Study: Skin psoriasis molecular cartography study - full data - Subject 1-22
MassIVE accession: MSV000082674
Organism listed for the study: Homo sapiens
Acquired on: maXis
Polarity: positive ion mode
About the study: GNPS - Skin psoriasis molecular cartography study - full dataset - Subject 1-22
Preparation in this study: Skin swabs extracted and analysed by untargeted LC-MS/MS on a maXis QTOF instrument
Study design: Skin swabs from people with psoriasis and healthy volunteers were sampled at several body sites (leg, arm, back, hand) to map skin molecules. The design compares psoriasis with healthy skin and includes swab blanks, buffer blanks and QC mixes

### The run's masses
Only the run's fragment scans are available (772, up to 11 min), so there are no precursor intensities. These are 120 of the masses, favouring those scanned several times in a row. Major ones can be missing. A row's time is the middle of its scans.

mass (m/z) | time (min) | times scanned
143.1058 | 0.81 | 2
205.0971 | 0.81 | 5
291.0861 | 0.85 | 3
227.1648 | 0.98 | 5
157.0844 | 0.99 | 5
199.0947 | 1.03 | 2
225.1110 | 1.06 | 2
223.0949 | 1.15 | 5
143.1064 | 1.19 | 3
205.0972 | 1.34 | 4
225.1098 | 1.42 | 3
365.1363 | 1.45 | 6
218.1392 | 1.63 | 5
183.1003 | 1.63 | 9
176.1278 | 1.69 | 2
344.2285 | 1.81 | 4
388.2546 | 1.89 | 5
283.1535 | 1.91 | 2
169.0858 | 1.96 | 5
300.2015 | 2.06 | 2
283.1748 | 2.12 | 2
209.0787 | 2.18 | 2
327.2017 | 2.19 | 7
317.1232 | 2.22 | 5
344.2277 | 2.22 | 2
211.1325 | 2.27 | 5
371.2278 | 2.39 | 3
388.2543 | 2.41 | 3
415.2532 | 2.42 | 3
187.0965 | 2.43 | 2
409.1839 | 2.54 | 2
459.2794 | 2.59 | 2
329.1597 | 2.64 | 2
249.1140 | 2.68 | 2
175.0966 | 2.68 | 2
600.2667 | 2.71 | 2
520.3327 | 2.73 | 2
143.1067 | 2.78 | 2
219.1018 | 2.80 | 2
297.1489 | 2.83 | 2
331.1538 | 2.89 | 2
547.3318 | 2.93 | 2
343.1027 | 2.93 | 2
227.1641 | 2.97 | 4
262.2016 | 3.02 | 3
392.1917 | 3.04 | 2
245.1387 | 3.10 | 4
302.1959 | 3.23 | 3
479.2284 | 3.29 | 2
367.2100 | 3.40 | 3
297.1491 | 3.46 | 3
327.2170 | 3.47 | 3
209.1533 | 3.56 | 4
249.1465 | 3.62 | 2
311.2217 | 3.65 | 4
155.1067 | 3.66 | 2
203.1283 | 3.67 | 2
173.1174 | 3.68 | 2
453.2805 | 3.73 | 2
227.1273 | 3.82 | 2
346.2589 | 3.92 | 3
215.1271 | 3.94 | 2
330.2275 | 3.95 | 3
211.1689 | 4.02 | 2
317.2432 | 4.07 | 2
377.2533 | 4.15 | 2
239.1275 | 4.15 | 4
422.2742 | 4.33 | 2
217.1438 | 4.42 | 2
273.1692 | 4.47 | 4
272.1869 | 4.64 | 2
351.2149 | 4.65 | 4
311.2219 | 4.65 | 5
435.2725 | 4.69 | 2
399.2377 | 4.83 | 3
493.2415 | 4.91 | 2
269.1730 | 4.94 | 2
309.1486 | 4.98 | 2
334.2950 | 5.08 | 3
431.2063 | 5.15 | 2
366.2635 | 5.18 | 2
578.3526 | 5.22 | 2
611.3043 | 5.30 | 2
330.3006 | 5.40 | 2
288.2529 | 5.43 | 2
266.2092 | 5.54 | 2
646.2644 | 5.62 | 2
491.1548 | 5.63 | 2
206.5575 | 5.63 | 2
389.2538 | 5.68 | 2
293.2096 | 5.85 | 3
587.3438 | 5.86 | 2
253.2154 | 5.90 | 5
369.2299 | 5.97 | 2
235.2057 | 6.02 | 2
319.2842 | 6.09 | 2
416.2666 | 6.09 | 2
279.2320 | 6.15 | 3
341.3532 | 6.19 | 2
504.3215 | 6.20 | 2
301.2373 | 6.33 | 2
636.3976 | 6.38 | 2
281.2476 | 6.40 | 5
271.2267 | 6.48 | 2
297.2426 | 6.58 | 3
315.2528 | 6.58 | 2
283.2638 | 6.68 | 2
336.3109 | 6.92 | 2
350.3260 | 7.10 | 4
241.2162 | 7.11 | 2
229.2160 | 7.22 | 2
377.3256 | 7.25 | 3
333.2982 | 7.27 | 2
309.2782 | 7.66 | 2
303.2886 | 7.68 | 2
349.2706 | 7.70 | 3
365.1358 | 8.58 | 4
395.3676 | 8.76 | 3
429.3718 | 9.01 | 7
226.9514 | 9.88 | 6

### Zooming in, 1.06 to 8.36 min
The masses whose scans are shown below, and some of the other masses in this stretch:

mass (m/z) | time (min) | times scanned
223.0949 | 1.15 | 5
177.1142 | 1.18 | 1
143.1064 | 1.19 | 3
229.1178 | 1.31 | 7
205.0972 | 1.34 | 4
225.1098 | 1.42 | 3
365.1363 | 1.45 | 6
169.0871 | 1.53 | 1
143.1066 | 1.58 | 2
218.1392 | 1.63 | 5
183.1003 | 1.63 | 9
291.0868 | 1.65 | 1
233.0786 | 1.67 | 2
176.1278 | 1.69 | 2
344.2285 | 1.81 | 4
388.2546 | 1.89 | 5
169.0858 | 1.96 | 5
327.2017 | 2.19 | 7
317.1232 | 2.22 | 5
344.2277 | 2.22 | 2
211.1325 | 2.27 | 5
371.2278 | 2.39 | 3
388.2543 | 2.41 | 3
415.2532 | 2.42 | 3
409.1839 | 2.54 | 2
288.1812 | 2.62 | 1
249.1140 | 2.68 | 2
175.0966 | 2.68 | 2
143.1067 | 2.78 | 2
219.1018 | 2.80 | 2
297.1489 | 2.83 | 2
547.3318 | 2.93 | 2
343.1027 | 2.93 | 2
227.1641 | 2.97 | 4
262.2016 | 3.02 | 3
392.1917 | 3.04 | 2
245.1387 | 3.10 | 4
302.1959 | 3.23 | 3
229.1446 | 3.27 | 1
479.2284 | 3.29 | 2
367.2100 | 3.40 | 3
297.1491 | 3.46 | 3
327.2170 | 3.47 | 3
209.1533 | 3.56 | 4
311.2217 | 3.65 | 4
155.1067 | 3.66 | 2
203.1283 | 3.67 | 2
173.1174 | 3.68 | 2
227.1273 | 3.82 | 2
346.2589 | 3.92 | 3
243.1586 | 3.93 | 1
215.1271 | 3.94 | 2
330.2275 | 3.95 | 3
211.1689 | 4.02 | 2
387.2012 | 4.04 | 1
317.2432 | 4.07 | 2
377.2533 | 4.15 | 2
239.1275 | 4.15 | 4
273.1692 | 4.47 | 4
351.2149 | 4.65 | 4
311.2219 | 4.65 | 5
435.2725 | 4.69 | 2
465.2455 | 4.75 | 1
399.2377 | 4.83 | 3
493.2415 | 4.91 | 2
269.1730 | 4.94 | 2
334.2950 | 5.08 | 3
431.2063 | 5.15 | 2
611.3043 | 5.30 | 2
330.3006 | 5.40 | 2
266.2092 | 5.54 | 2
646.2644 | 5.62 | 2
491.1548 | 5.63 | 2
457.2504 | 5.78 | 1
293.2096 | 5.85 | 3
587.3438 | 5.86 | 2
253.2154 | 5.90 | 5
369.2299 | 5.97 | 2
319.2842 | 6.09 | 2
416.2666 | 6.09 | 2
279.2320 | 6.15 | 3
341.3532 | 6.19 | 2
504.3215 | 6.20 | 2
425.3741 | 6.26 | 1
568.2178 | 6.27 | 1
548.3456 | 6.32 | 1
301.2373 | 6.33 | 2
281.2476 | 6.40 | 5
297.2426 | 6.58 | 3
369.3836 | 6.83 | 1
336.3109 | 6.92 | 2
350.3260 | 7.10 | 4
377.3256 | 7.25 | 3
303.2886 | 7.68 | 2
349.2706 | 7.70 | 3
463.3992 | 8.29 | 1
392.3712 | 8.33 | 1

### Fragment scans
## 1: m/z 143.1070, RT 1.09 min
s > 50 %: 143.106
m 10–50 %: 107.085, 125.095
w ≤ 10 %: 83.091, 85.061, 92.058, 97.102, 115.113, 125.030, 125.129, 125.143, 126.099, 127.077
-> Ion formula C8H15O2+; adduct and structure open. A better scan would help confirm this.

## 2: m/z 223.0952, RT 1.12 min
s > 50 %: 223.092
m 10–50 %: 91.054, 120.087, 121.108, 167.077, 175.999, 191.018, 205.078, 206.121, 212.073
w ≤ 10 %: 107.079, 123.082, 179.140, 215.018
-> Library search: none. No formula scored well. Precursor loses C5H8O4 to 91.054. By mass alone: 123.082 C8H11O+, 91.054 C7H7+.

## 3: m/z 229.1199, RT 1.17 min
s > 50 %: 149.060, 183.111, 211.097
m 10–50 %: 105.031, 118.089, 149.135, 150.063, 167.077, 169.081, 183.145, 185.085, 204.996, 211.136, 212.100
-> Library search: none. No formula scored well.

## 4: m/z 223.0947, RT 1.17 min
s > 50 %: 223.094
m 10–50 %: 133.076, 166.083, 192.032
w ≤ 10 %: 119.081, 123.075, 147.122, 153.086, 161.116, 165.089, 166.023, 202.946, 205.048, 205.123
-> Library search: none. No formula scored well. By mass alone: 166.023 C6H4N3O3+, 119.081 C4H11N2O2+.

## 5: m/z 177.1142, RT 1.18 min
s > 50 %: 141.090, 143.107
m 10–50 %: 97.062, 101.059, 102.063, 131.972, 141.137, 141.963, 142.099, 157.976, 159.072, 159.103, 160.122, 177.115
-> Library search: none. No formula scored well. Precursor loses H2O to 159.103, HCl to 141.137.

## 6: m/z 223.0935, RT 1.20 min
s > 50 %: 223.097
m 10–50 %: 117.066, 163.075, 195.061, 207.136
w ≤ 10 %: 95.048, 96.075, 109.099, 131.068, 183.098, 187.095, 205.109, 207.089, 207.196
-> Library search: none. No formula scored well. Precursor loses C2H4 to 195.061.

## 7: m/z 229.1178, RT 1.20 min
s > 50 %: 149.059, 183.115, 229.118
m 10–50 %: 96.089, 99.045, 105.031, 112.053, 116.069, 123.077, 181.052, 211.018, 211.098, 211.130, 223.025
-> Ion formula C10H17N2O4+; adduct and structure open. A better scan would help confirm this.

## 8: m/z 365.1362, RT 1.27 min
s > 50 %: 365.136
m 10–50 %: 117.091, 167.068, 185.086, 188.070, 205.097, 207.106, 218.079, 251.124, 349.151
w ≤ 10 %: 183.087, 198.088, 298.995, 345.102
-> Tentative composition C20H22NaO5+. Another ion of the same compound would help confirm this.

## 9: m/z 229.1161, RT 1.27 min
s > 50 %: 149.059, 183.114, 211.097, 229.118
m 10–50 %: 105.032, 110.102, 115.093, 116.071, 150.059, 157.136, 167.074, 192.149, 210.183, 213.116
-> Ion formula C10H17N2O4+; adduct and structure open. A better scan would help confirm this.

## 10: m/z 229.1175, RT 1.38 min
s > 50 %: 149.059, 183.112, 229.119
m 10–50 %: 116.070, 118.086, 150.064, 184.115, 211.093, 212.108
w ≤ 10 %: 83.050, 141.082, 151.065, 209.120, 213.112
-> Ion C10H17N2O4+, likely [M+H]+ of C10H16N2O4; structure open.
Assigned peaks:
  229.119: precursor
  183.112: C9H15N2O2+ (CH2O2 lost)
  149.059: C9H9O2+
  118.086: C5H12NO2+
  116.070: C5H10NO2+
  83.050: C5H7O+

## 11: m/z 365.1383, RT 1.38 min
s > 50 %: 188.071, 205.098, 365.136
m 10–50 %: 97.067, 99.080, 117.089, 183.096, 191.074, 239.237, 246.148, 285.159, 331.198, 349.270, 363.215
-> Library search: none. No formula scored well.

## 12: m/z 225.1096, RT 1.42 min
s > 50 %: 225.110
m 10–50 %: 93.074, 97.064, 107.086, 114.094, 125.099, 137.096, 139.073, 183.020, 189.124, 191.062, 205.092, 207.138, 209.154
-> Tentative composition C10H18NaO4+. A better scan would help confirm this.

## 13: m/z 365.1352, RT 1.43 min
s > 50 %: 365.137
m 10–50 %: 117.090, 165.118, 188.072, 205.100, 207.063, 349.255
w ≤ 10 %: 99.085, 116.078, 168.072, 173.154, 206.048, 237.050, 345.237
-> Tentative composition C20H22NaO5+. Another ion of the same compound would help confirm this.

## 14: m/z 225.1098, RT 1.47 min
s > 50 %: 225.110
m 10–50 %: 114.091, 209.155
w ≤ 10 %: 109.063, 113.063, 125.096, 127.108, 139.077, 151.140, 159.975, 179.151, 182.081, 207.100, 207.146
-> Tentative composition C10H18NaO4+. A better scan would help confirm this.

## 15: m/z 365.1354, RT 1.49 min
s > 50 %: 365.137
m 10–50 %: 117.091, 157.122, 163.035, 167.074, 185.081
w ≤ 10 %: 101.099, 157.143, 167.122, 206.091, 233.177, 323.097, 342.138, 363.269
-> Ion formula C20H22NaO5+; adduct and structure open. Another ion of the same compound would help confirm this.

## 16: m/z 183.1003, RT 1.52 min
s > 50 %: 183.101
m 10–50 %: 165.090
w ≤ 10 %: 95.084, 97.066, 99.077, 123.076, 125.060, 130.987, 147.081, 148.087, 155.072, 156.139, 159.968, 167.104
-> Tentative composition C10H15O3+.

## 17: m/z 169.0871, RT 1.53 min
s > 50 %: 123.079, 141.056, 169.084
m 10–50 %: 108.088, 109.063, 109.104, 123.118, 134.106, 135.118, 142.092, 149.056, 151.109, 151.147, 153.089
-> Ion formula C9H13O3+; adduct and structure open. A better scan would help confirm this.

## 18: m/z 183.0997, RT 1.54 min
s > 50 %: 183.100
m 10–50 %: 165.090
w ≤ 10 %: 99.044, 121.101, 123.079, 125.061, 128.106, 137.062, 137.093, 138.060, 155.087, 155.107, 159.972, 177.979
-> Tentative composition C6H11N6O+. A better scan would help confirm this.

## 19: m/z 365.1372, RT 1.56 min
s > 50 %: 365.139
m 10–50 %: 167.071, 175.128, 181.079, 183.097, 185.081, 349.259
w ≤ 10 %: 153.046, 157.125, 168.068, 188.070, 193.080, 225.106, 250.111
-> Tentative composition C20H22NaO5+. Another ion of the same compound would help confirm this.

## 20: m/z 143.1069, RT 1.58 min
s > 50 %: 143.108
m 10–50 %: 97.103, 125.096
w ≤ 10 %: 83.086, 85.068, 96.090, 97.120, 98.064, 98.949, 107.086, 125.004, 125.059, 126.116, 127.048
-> Ion C8H15O2+, likely [M+H]+ of C8H14O2; structure open. A better scan would help confirm this.
Candidates for C8H14O2 [M+H]+, with the chance of each:
  gamma-Octanolactone, CCCCC1CCC(=O)O1, p=9%
  3,6-Octanedione, CCC(=O)CCC(=O)CC, p=4%
  6-methylheptane-2,5-dione, CC(=O)CCC(=O)C(C)C, p=3%
  3-methylheptane-2,6-dione, CC(=O)CCC(C)C(C)=O, p=3%
  2,5-Octanedione, CCCC(=O)CCC(C)=O, p=3%
  something else, p=78%
Assigned peaks:
  143.108: precursor
  125.096: C8H13O+ (H2O lost)
  107.086: C8H11+ (2 H2O lost)
  83.086: C6H11+ (C2H4O2 lost)

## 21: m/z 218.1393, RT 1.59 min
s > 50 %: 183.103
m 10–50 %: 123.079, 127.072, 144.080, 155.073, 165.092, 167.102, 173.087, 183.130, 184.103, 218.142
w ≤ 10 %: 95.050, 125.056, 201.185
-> Tentative composition C10H20NO4+.

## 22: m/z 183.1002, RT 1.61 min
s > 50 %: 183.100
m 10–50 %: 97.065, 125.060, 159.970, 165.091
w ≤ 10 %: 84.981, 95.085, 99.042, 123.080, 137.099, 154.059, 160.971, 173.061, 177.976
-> Ion formula C10H15O3+; adduct and structure open. A better scan would help confirm this.

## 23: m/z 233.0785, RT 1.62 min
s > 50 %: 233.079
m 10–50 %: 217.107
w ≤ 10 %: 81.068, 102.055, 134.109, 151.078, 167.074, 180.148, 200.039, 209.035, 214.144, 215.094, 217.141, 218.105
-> Tentative composition C11H14NaO4+. Another ion of the same compound would help confirm this.

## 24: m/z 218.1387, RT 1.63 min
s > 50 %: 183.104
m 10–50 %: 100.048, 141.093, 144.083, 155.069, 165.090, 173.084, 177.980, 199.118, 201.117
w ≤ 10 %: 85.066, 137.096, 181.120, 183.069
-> Ion formula C10H20NO4+; adduct and structure open.

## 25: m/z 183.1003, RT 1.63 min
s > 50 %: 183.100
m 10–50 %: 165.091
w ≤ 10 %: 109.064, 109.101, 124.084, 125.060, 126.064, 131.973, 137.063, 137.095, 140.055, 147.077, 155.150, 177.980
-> Tentative composition C10H15O3+.

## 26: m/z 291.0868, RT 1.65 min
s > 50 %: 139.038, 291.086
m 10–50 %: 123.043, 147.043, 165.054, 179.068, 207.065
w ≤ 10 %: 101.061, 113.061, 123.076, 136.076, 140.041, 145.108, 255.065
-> [M+H]+ of C15H14O6; a weak lead is epicatechin, Oc1cc(O)c2c(c1)OC(c1ccc(O)c(O)c1)C(O)C2 or something close to it.
Candidates for C15H14O6 [M+H]+, with the chance of each:
  epicatechin, Oc1cc(O)c2c(c1)OC(c1ccc(O)c(O)c1)C(O)C2, p=26%
  O=C1C=CC(C2Oc3cc(O)cc(O)c3CC2O)CC1=O, p=6%
  3`,4,4`,5,7-Pentahydroxyflavan, Oc1cc(O)c2c(c1)OC(c1ccc(O)c(O)c1)CC2O, p=5%
  something else, p=63%
Assigned peaks:
  291.086: precursor
  255.065: C15H11O4+ (2 H2O lost)
  207.065: C11H11O4+ (C4H4O2 lost)
  165.054: C9H9O3+
  139.038: C7H7O3+
  123.043: C7H7O2+

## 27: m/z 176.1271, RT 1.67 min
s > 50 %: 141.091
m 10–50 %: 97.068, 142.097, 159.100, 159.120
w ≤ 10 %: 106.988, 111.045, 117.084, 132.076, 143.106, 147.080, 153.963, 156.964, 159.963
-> Ion C8H18NO3+, likely [M+NH4]+ of C8H14O3; structure open. A better scan would help confirm this.
Assigned peaks:
  141.091: C8H13O2+ (H2O + NH3 lost)

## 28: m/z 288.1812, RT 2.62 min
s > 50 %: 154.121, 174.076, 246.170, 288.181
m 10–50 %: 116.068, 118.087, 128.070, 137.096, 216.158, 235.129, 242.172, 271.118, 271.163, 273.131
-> Tentative composition C14H26NO5+. A better scan would help confirm this.

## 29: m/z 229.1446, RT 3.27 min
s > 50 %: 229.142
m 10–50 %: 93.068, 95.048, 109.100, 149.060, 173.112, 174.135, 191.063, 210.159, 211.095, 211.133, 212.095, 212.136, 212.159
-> Tentative composition C12H21O4+. The call may need more than this one scan. Much of the strong signal is not assigned to this ion.

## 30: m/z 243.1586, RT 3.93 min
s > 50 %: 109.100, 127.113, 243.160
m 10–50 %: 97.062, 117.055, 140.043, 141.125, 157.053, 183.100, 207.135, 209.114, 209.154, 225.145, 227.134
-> Tentative composition C13H23O4+.
Assigned peaks:
  243.160: precursor
  183.100: C10H15O3+ (C3H8O lost)
  127.113: C8H15O+
  117.055: C5H9O3+
  109.100: C8H13+

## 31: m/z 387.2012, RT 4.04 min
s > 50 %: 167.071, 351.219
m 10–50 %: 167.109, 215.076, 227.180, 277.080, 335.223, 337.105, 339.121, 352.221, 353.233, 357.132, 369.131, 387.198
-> Ion formula C19H31O8+; adduct and structure open. Another ion of the same compound would help confirm this. Much of the strong signal is not assigned to this ion.

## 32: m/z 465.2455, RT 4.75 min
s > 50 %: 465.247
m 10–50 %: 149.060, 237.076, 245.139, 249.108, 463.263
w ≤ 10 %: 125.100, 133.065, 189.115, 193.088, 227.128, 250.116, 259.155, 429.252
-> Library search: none. No formula scored well.

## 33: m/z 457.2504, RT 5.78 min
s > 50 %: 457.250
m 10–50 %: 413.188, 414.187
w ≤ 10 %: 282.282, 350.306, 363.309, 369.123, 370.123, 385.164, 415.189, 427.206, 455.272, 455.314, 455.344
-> Tentative composition C29H33N2O3+.

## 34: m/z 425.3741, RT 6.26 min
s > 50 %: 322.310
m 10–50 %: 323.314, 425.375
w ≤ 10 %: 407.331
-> [M+H]+ of C25H48N2O3; a weak lead is CCCCCCCCC=CCCCCCCCC(=O)NCCC[N+](C)(C)CC(=O)[O-] or something close to it.
Assigned peaks:
  425.375: precursor
  322.310: C21H40NO+

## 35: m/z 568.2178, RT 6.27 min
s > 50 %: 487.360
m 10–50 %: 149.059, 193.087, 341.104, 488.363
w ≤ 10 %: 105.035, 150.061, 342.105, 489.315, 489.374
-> Ion formula C30H34NO10+; adduct and structure open. A better scan would help confirm this. Much of the strong signal is not assigned to this ion.

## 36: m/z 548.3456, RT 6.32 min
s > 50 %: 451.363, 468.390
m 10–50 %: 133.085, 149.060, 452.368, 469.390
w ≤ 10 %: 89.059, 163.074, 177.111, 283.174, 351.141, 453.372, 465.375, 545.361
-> Tentative composition C24H54NO10S+.

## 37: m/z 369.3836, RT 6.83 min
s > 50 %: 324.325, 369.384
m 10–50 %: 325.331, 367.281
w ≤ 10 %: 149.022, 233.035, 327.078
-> Ion C23H49N2O+, likely [M+H]+ of C23H48N2O; structure open.
Candidates for C23H48N2O [M+H]+, with the chance of each:
  Stearamidopropyl dimethylamine, CCCCCCCCCCCCCCCCCC(=O)NCCCN(C)C, p=33%
  N-[3-(dimethylamino)propyl]-16-methylheptadecanamide, CC(C)CCCCCCCCCCCCCCC(=O)NCCCN(C)C, p=17%
  N-[2-(dimethylamino)ethyl]-N-methyloctadecanamide, CCCCCCCCCCCCCCCCCC(=O)N(C)CCN(C)C, p=4%
  N-[1-(dimethylamino)propan-2-yl]octadecanamide, CCCCCCCCCCCCCCCCCC(=O)NC(C)CN(C)C, p=4%
  something else, p=42%
Assigned peaks:
  369.384: precursor
  324.325: C21H42NO+ (C2H7N lost)

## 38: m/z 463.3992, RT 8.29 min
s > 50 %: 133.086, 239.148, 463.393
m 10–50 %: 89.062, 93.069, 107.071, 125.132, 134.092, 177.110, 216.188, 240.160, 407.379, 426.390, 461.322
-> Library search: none. No formula scored well. By mass alone: 125.132 C9H17+, 107.071 C4H11O3+, 93.069 C7H9+.

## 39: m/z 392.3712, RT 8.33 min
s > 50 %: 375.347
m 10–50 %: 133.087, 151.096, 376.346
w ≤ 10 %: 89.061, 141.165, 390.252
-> Ion C22H50NO4+, likely [M+NH4]+ of C22H46O4; structure open.
Candidates for C22H46O4 [M+NH4]+, with the chance of each:
  2-[2-(2-hexadecoxyethoxy)ethoxy]ethanol, CCCCCCCCCCCCCCCCOCCOCCOCCO, p=46%
  something else, p=54%
Assigned peaks:
  375.347: C22H47O4+ (NH3 lost)
  151.096: C6H15O4+

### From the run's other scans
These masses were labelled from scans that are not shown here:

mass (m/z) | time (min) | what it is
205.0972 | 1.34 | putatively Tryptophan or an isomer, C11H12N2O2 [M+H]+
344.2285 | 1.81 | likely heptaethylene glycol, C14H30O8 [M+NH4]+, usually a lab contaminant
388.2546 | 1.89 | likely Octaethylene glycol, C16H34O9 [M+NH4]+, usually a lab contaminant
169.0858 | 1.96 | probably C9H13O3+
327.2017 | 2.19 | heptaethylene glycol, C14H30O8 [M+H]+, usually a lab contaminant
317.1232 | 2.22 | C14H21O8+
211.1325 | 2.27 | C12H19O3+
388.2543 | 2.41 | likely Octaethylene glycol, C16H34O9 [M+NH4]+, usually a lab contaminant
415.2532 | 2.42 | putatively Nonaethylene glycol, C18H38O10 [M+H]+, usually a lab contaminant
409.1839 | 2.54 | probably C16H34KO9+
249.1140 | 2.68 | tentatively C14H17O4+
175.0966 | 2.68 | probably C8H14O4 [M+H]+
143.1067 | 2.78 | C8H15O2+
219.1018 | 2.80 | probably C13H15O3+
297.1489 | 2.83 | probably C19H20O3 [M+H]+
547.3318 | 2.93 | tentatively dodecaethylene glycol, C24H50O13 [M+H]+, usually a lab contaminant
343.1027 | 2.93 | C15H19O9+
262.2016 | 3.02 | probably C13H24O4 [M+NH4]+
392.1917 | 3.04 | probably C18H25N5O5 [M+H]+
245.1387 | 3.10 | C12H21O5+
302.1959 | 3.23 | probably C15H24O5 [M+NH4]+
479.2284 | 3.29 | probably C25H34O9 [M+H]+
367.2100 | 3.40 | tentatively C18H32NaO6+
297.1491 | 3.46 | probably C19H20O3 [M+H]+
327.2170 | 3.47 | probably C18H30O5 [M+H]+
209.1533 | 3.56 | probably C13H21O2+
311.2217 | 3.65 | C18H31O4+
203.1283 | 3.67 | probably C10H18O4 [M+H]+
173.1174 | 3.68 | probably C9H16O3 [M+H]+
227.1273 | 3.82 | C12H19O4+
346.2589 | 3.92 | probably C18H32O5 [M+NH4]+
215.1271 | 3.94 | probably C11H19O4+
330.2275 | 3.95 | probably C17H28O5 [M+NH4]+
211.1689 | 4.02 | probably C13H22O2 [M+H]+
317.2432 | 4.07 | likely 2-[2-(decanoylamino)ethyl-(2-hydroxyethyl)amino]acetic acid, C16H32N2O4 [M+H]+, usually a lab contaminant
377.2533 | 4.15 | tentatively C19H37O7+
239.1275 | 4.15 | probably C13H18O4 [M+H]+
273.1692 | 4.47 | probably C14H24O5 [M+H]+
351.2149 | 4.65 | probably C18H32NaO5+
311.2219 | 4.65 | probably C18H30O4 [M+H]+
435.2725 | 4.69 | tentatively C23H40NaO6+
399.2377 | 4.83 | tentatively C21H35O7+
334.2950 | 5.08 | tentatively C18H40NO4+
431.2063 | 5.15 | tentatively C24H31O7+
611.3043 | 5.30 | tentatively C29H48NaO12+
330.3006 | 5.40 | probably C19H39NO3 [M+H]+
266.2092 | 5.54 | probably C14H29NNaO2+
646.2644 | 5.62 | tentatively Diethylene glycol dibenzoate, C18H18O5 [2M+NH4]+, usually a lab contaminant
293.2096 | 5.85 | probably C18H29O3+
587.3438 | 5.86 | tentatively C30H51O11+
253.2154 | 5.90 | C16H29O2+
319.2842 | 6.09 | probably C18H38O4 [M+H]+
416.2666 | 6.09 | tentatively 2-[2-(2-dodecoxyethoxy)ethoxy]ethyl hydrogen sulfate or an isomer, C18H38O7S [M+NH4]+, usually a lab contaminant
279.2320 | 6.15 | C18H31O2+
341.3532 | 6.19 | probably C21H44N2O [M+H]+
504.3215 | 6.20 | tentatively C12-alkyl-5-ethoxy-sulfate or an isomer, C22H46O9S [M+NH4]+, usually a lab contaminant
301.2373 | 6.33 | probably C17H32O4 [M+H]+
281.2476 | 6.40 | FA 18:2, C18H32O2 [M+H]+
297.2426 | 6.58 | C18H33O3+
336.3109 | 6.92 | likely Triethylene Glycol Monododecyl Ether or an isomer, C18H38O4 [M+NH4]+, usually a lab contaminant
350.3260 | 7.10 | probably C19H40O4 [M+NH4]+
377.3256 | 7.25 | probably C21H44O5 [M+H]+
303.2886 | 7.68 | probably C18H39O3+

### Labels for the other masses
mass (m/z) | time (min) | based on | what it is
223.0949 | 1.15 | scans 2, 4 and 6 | unlabelled
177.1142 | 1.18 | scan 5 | unlabelled
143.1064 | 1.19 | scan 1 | probably C8H15O2+
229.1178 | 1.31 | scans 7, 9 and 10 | probably C10H16N2O4 [M+H]+
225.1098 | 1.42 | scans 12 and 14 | tentatively C10H18NaO4+
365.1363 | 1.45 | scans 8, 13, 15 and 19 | tentatively C20H22NaO5+
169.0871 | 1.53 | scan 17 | probably C9H13O3+
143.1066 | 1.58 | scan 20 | probably C8H14O2 [M+H]+
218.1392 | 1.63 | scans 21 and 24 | tentatively C10H20NO4+
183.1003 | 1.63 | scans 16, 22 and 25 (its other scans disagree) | tentatively C10H15O3+
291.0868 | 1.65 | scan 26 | tentatively epicatechin or an isomer, C15H14O6 [M+H]+
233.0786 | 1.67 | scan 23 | tentatively C11H14NaO4+
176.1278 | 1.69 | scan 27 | probably C8H14O3 [M+NH4]+
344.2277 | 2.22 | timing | probably [M+NH4]+ of the molecule that gives 327.2017 (heptaethylene glycol), usually a lab contaminant
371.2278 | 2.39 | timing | probably [M+H]+ of the molecule that gives 388.2543 (likely Octaethylene glycol), usually a lab contaminant
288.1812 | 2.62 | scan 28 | tentatively C14H26NO5+
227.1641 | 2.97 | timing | probably [M+H-H2O]+ of the molecule that gives 262.2016 (C13H24O4)
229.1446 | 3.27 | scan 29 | tentatively C12H21O4+ (the spectrum may be mixed)
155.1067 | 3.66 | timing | probably [M+H-H2O]+ of the molecule that gives 173.1174 (C9H16O3)
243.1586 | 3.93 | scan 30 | tentatively C13H23O4+
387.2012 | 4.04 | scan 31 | probably C19H31O8+ (the spectrum may be mixed)
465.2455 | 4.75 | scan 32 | unlabelled
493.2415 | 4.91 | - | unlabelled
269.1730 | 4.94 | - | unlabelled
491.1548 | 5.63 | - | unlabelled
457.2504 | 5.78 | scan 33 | tentatively C29H33N2O3+
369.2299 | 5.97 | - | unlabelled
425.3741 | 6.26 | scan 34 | tentatively CCCCCCCCC=CCCCCCCCC(=O)NCCC[N+](C)(C)CC(=O)[O-] or an isomer, C25H48N2O3 [M+H]+, usually a lab contaminant
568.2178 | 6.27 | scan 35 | probably C30H34NO10+ (the spectrum may be mixed)
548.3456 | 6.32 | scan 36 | tentatively C24H54NO10S+, in a PEG-type series, so probably a contaminant
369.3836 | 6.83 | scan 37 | probably C23H48N2O [M+H]+
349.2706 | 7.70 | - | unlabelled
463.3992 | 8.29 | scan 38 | unlabelled
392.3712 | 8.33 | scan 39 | probably C22H46O4 [M+NH4]+

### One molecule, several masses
- At 2.19 min, 2 masses probably come from one molecule, heptaethylene glycol (C14H30O8), usually a lab contaminant: 327.2017 [M+H]+ and 344.2277 [M+NH4]+.
- At 2.41 min, 2 masses probably come from one molecule, likely Octaethylene glycol (C16H34O9), usually a lab contaminant: 388.2543 [M+NH4]+ and 371.2278 [M+H]+.
- At 3.02 min, 2 masses probably come from one molecule, C13H24O4: 262.2016 [M+NH4]+ and 227.1641 [M+H-H2O]+.
- At 3.68 min, 2 masses probably come from one molecule, C9H16O3: 173.1174 [M+H]+ and 155.1067 [M+H-H2O]+.